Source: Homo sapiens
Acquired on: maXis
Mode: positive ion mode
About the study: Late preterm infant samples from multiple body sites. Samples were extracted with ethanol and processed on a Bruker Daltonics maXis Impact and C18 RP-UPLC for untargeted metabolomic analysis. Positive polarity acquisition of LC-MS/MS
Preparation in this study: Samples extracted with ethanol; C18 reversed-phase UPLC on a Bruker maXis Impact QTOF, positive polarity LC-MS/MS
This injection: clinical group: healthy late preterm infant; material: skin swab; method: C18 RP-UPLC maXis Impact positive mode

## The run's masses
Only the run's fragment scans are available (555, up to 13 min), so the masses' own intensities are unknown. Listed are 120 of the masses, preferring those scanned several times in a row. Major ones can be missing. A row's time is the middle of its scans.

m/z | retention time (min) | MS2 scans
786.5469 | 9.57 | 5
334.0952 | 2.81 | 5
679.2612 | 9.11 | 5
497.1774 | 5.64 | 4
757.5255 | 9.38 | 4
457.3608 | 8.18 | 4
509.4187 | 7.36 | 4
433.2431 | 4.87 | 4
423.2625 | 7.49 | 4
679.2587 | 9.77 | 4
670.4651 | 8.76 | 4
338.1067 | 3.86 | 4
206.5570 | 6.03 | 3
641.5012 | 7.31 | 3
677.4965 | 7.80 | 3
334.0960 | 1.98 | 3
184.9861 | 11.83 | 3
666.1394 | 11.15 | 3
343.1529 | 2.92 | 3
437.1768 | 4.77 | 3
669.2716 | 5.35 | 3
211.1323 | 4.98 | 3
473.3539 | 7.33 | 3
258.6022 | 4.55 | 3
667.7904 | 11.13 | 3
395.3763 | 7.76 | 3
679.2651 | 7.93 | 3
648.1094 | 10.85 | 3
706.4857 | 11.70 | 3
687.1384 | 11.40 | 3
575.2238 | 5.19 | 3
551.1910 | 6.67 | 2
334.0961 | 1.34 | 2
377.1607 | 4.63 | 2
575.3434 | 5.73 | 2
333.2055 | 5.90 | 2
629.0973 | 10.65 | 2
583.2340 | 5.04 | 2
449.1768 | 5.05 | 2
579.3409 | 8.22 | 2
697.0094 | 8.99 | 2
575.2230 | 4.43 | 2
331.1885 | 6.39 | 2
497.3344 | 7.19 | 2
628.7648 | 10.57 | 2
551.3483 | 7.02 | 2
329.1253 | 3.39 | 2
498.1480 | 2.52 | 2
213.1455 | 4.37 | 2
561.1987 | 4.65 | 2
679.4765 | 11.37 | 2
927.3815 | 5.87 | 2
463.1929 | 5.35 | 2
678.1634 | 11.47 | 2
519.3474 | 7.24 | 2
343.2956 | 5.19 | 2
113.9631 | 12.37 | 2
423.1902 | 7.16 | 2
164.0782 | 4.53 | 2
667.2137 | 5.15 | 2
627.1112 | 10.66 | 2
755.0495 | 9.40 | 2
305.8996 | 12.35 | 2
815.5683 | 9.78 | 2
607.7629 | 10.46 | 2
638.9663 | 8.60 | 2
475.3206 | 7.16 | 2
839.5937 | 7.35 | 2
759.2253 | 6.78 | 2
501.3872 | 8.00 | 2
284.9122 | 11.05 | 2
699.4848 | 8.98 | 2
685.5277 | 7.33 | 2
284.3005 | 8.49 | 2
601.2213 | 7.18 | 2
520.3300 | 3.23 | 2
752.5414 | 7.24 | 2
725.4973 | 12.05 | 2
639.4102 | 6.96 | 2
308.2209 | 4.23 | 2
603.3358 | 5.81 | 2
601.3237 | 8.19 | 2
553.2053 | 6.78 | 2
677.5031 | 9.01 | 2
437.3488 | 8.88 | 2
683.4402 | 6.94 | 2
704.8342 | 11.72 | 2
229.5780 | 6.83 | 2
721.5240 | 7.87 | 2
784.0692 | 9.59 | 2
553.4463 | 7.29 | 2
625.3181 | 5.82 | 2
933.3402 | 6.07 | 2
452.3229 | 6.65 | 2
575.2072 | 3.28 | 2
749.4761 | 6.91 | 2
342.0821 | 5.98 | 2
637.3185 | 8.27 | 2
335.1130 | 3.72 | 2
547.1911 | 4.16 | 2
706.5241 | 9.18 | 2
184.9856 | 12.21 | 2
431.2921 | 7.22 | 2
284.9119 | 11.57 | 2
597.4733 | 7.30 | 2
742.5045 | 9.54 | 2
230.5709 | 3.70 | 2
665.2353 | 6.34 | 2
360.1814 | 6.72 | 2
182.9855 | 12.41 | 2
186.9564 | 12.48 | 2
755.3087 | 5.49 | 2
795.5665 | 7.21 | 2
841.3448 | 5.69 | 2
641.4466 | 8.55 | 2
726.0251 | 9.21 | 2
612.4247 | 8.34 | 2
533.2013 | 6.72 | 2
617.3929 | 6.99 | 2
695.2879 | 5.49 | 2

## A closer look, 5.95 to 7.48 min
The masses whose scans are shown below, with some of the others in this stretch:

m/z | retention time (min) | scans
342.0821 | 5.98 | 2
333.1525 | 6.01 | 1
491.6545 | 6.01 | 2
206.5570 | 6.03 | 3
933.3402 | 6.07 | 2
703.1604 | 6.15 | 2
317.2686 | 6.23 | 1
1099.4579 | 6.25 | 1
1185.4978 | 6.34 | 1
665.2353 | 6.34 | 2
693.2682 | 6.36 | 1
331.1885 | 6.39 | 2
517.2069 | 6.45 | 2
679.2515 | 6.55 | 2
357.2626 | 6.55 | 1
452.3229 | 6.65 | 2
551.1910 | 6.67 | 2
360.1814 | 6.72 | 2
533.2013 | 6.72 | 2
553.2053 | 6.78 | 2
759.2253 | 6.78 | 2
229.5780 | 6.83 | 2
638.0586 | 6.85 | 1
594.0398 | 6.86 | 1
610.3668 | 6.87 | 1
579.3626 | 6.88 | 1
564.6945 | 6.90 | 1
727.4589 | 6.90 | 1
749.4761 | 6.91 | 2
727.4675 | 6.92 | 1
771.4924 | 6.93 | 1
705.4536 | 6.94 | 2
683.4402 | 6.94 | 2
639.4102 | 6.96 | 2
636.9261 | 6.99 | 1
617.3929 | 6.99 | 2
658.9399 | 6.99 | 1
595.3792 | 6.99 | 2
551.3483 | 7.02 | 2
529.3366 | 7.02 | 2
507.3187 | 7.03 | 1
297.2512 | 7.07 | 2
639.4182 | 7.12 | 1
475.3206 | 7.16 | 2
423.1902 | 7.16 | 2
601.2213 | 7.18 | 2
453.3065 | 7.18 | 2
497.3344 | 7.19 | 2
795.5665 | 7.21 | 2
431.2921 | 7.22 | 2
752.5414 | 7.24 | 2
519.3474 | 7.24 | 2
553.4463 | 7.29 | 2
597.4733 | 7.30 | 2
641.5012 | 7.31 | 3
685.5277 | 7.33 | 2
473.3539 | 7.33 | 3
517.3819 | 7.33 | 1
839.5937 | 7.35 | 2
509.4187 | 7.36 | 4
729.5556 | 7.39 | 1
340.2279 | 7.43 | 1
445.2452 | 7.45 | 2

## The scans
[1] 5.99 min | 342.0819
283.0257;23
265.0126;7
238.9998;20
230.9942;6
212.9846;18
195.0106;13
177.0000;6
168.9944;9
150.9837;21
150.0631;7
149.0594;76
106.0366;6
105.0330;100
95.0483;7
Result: Probably not a sample metabolite as such: calcium adduct ion, CaC17H19N2OCl+.

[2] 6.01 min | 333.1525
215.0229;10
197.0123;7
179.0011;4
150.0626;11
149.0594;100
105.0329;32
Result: [M+NH4]+ of C18H18O5; best candidate, uncertain: Diethylene glycol dibenzoate, O=C(OCCOCCOC(=O)c1ccccc1)c1ccccc1. The selected precursor is its M+1 isotope peak.

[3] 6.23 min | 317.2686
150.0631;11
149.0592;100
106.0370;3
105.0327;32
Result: C18H37O4+; most likely C18H36O4 as [M+H]+. No structure assigned.

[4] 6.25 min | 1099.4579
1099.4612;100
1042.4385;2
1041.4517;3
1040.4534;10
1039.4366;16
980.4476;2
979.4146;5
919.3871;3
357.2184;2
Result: Precursor loses C2H4O2 to 1039.4366, C6H12O6 to 919.3871. No confident formula. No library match.

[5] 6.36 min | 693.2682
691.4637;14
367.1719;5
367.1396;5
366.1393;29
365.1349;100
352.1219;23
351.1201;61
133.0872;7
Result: Formula candidates: C41H41O10+ 0.12. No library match.

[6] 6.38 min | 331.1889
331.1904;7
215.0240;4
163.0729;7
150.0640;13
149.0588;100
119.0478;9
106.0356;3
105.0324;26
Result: [M+Na]+ of C18H28O4; best candidate, uncertain: 2-(2-heptoxyethoxy)ethyl benzoate, CCCCCCCOCCOCCOC(=O)c1ccccc1.
Structure candidates for C18H28O4 [M+Na]+, most likely first:
  2-(2-heptoxyethoxy)ethyl benzoate, CCCCCCCOCCOCCOC(=O)c1ccccc1: 58%
  something else: 42%

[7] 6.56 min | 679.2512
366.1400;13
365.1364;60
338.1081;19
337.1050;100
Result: C38H40NaO10+; most likely C19H20O5 as [2M+Na]+. No structure assigned. Another ion of the same compound would help confirm this.

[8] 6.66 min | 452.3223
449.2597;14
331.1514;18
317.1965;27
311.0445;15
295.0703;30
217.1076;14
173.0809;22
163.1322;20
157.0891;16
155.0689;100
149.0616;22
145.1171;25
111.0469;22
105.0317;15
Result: [M+NH4]+ of C22H42O8; best candidate, uncertain: Bis[2-(2-butoxyethoxy)ethyl] hexandioate, CCCCOCCOCCOC(=O)CCCCC(=O)OCCOCCOCCCC.
Structure candidates for C22H42O8 [M+NH4]+, most likely first:
  Bis[2-(2-butoxyethoxy)ethyl] hexandioate, CCCCOCCOCCOC(=O)CCCCC(=O)OCCOCCOCCCC: 64%
  bis[2-[2-(2-methylpropoxy)ethoxy]ethyl] hexanedioate, CC(C)COCCOCCOC(=O)CCCCC(=O)OCCOCCOCC(C)C: 5%
  something else: 31%

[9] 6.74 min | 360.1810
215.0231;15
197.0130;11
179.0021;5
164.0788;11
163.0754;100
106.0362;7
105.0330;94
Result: [M+NH4]+ of C20H22O5; best candidate, uncertain: Di(propylene glycol) dibenzoate, CC(COCC(C)OC(=O)c1ccccc1)OC(=O)c1ccccc1.
Structure candidates for C20H22O5 [M+NH4]+, most likely first:
  Di(propylene glycol) dibenzoate, CC(COCC(C)OC(=O)c1ccccc1)OC(=O)c1ccccc1: 62%
  2-(2-benzoyloxypropoxy)propyl benzoate, CC(COC(=O)c1ccccc1)OCC(C)OC(=O)c1ccccc1: 14%
  2-(1-benzoyloxypropan-2-yloxy)propyl benzoate, CC(COC(=O)c1ccccc1)OC(C)COC(=O)c1ccccc1: 6%
  3-(3-benzoyloxypropoxy)propyl benzoate, O=C(OCCCOCCCOC(=O)c1ccccc1)c1ccccc1: 4%
  something else: 14%

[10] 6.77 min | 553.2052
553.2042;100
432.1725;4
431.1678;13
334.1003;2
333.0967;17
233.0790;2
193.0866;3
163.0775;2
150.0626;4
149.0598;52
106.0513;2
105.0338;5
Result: Best ion formula, uncertain: C28H34NaO10+. A better scan would help confirm this.

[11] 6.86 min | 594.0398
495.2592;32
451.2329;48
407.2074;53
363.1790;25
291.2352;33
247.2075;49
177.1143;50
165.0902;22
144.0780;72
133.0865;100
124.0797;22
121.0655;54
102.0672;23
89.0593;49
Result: Fragments with one fitting formula: 89.0593 C4H9O2+. No confident formula. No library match.

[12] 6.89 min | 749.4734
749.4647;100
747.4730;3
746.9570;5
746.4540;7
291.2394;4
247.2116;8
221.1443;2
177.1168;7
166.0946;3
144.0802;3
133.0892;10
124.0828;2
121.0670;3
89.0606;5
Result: Fragments with one fitting formula: 89.0606 C4H9O2+. No confident formula. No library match.

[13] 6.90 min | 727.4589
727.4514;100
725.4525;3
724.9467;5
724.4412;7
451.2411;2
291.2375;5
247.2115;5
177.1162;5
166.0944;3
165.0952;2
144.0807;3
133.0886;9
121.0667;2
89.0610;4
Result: Fragments with one fitting formula: 89.0610 C4H9O2+. No confident formula. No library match.

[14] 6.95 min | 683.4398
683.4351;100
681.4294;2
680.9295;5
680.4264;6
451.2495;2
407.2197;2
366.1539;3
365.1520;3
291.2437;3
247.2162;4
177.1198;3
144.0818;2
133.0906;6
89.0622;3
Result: Best ion formula, uncertain: C35H64NaO11+. A better scan would help confirm this.

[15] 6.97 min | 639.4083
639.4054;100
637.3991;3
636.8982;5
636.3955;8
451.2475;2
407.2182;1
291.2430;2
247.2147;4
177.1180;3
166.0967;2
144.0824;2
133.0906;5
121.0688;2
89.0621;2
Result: Best ion formula, uncertain: C33H60NaO10+. A better scan would help confirm this.

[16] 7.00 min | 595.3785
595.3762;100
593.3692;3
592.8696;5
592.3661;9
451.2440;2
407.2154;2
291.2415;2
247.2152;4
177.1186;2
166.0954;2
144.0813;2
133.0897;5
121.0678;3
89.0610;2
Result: Best ion formula, uncertain: C31H56NaO9+. A better scan would help confirm this.

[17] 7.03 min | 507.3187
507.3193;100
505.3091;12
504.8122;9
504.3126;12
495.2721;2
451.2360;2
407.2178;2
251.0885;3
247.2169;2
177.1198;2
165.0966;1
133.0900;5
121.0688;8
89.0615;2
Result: Fragments with one fitting formula: 89.0615 C4H9O2+. No confident formula. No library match.

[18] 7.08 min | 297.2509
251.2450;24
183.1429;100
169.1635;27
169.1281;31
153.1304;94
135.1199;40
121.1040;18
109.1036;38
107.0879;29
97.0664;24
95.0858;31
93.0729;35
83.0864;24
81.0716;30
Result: Precursor loses CH2O2 to 251.2450. Fragments with one fitting formula: 83.0864 C6H11+, 81.0716 C6H9+. No confident formula. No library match.

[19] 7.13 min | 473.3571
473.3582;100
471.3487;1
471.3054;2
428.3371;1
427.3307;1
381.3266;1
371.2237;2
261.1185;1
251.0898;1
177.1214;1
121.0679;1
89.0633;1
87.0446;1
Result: Best ion formula, uncertain: C30H49O4+. A better scan would help confirm this.

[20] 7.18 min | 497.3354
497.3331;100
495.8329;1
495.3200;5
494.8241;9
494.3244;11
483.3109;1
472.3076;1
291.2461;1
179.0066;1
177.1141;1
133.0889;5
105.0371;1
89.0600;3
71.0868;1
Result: Fragments with one fitting formula: 89.0600 C4H9O2+, 71.0868 C5H11+. No confident formula. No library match.

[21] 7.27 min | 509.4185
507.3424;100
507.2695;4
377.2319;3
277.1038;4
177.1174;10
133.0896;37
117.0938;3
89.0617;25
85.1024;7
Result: Fragments with one fitting formula: 89.0617 C4H9O2+, 85.1024 C6H13+. No confident formula. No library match.

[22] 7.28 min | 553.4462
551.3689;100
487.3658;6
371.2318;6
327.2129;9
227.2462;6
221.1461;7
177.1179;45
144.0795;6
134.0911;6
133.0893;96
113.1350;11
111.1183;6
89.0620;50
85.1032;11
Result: Best ion formula, uncertain: C28H61N2O8+. Another ion of the same compound would help confirm this. Some main peaks are unassigned, so the spectrum may be mixed.

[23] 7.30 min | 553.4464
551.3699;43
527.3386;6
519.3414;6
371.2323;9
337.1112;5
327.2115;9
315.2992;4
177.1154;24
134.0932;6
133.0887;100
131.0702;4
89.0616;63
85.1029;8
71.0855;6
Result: Best ion formula, uncertain: C28H61N2O8+. Another ion of the same compound would help confirm this.

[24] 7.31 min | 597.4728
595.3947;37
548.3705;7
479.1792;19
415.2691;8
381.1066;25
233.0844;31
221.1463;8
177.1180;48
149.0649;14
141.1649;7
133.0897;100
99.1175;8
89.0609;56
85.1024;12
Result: Fragments with one fitting formula: 141.1649 C10H21+, 99.1175 C7H15+, 89.0609 C4H9O2+, 85.1024 C6H13+. No confident formula. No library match.

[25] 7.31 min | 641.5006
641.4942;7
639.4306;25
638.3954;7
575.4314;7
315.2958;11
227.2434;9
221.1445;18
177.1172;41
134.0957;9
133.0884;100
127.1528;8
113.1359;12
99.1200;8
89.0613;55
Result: Fragments with one fitting formula: 89.0613 C4H9O2+. No confident formula. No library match.

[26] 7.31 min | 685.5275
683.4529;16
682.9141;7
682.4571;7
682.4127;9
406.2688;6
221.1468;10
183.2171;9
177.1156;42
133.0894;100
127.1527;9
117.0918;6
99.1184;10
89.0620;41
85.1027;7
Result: Fragments with one fitting formula: 99.1184 C7H15+, 85.1027 C6H13+. No confident formula. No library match.

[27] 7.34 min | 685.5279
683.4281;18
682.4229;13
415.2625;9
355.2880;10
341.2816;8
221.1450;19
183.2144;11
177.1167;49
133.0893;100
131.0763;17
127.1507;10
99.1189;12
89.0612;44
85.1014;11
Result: Fragments with one fitting formula: 99.1189 C7H15+, 89.0612 C4H9O2+, 85.1014 C6H13+. No confident formula. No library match.

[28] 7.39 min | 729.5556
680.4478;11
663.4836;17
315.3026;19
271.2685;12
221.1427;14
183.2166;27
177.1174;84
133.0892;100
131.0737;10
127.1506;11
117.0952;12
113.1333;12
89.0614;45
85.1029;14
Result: Fragments with one fitting formula: 113.1333 C8H17+, 89.0614 C4H9O2+, 85.1029 C6H13+. No confident formula. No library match.

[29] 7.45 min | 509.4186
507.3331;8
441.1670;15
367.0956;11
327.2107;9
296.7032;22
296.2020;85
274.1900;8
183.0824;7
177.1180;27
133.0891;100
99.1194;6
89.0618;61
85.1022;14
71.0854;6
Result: Fragments with one fitting formula: 89.0618 C4H9O2+, 85.1022 C6H13+, 71.0854 C5H11+. No confident formula. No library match.

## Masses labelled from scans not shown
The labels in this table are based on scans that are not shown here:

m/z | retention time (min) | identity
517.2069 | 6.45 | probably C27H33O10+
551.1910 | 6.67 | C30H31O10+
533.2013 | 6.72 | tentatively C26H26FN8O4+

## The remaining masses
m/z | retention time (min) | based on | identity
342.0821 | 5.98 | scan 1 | probably a calcium adduct ion
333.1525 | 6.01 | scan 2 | perhaps an isotope peak of C18H22NO5+
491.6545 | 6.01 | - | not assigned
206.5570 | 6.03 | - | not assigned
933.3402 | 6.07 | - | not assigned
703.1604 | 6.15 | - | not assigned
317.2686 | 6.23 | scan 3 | probably C18H36O4 [M+H]+
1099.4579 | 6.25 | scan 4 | not assigned
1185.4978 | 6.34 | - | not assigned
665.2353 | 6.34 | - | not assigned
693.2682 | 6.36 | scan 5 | not assigned
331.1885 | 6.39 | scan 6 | tentatively 2-(2-heptoxyethoxy)ethyl benzoate, C18H28O4 [M+Na]+, usually a lab contaminant
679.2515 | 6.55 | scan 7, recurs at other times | probably C19H20O5 [2M+Na]+ (perhaps background, or a peak's tail)
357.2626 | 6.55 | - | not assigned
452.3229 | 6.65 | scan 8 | tentatively Bis[2-(2-butoxyethoxy)ethyl] hexandioate, C22H42O8 [M+NH4]+, usually a lab contaminant
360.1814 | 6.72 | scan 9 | tentatively Di(propylene glycol) dibenzoate, C20H22O5 [M+NH4]+, usually a lab contaminant
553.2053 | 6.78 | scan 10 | tentatively C28H34NaO10+
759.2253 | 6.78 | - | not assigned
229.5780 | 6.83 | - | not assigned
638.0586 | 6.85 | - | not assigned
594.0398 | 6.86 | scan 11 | not assigned
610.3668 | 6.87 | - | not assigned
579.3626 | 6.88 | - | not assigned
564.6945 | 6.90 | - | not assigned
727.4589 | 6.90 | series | likely a PEG-type polymer or detergent, one of a series 44.026 Da apart in neutral mass
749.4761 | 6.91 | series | likely a PEG-type polymer or detergent, one of a series 44.026 Da apart in neutral mass
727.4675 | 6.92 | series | likely a PEG-type polymer or detergent, one of a series 44.026 Da apart in neutral mass
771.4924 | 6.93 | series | likely a PEG-type polymer or detergent, one of a series 44.026 Da apart in neutral mass
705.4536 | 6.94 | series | likely a PEG-type polymer or detergent, one of a series 44.026 Da apart in neutral mass
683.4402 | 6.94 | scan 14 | tentatively C35H64NaO11+, in a PEG-type series, so probably a contaminant
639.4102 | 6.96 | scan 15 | tentatively C33H60NaO10+, in a PEG-type series, so probably a contaminant
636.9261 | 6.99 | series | likely a PEG-type polymer or detergent, one of a series 44.026 Da apart in neutral mass
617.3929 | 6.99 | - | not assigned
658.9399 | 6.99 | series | likely a PEG-type polymer or detergent, one of a series 44.026 Da apart in neutral mass
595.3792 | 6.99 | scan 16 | tentatively C31H56NaO9+
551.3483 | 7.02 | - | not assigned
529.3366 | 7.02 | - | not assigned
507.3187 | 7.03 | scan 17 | not assigned
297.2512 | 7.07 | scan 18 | not assigned
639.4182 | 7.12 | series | likely a PEG-type polymer or detergent, one of a series 44.026 Da apart in neutral mass
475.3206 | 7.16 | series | likely a PEG-type polymer or detergent, one of a series 44.026 Da apart in neutral mass
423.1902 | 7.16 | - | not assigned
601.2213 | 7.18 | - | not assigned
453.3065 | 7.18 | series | likely a PEG-type polymer or detergent, one of a series 44.026 Da apart in neutral mass
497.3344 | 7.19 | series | likely a PEG-type polymer or detergent, one of a series 44.026 Da apart in neutral mass
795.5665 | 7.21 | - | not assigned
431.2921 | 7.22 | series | likely a PEG-type polymer or detergent, one of a series 44.026 Da apart in neutral mass
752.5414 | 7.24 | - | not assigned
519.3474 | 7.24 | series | likely a PEG-type polymer or detergent, one of a series 44.026 Da apart in neutral mass
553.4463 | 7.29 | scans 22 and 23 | tentatively C28H61N2O8+ (the spectrum may be mixed)
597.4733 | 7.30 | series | likely a PEG-type polymer or detergent, one of a series 44.026 Da apart in neutral mass
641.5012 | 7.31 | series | likely a PEG-type polymer or detergent, one of a series 44.026 Da apart in neutral mass
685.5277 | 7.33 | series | likely a PEG-type polymer or detergent, one of a series 44.026 Da apart in neutral mass
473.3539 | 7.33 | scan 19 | tentatively C30H49O4+
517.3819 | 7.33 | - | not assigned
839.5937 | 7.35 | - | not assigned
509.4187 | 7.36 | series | likely a PEG-type polymer or detergent, one of a series 44.026 Da apart in neutral mass
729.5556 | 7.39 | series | likely a PEG-type polymer or detergent, one of a series 44.026 Da apart in neutral mass
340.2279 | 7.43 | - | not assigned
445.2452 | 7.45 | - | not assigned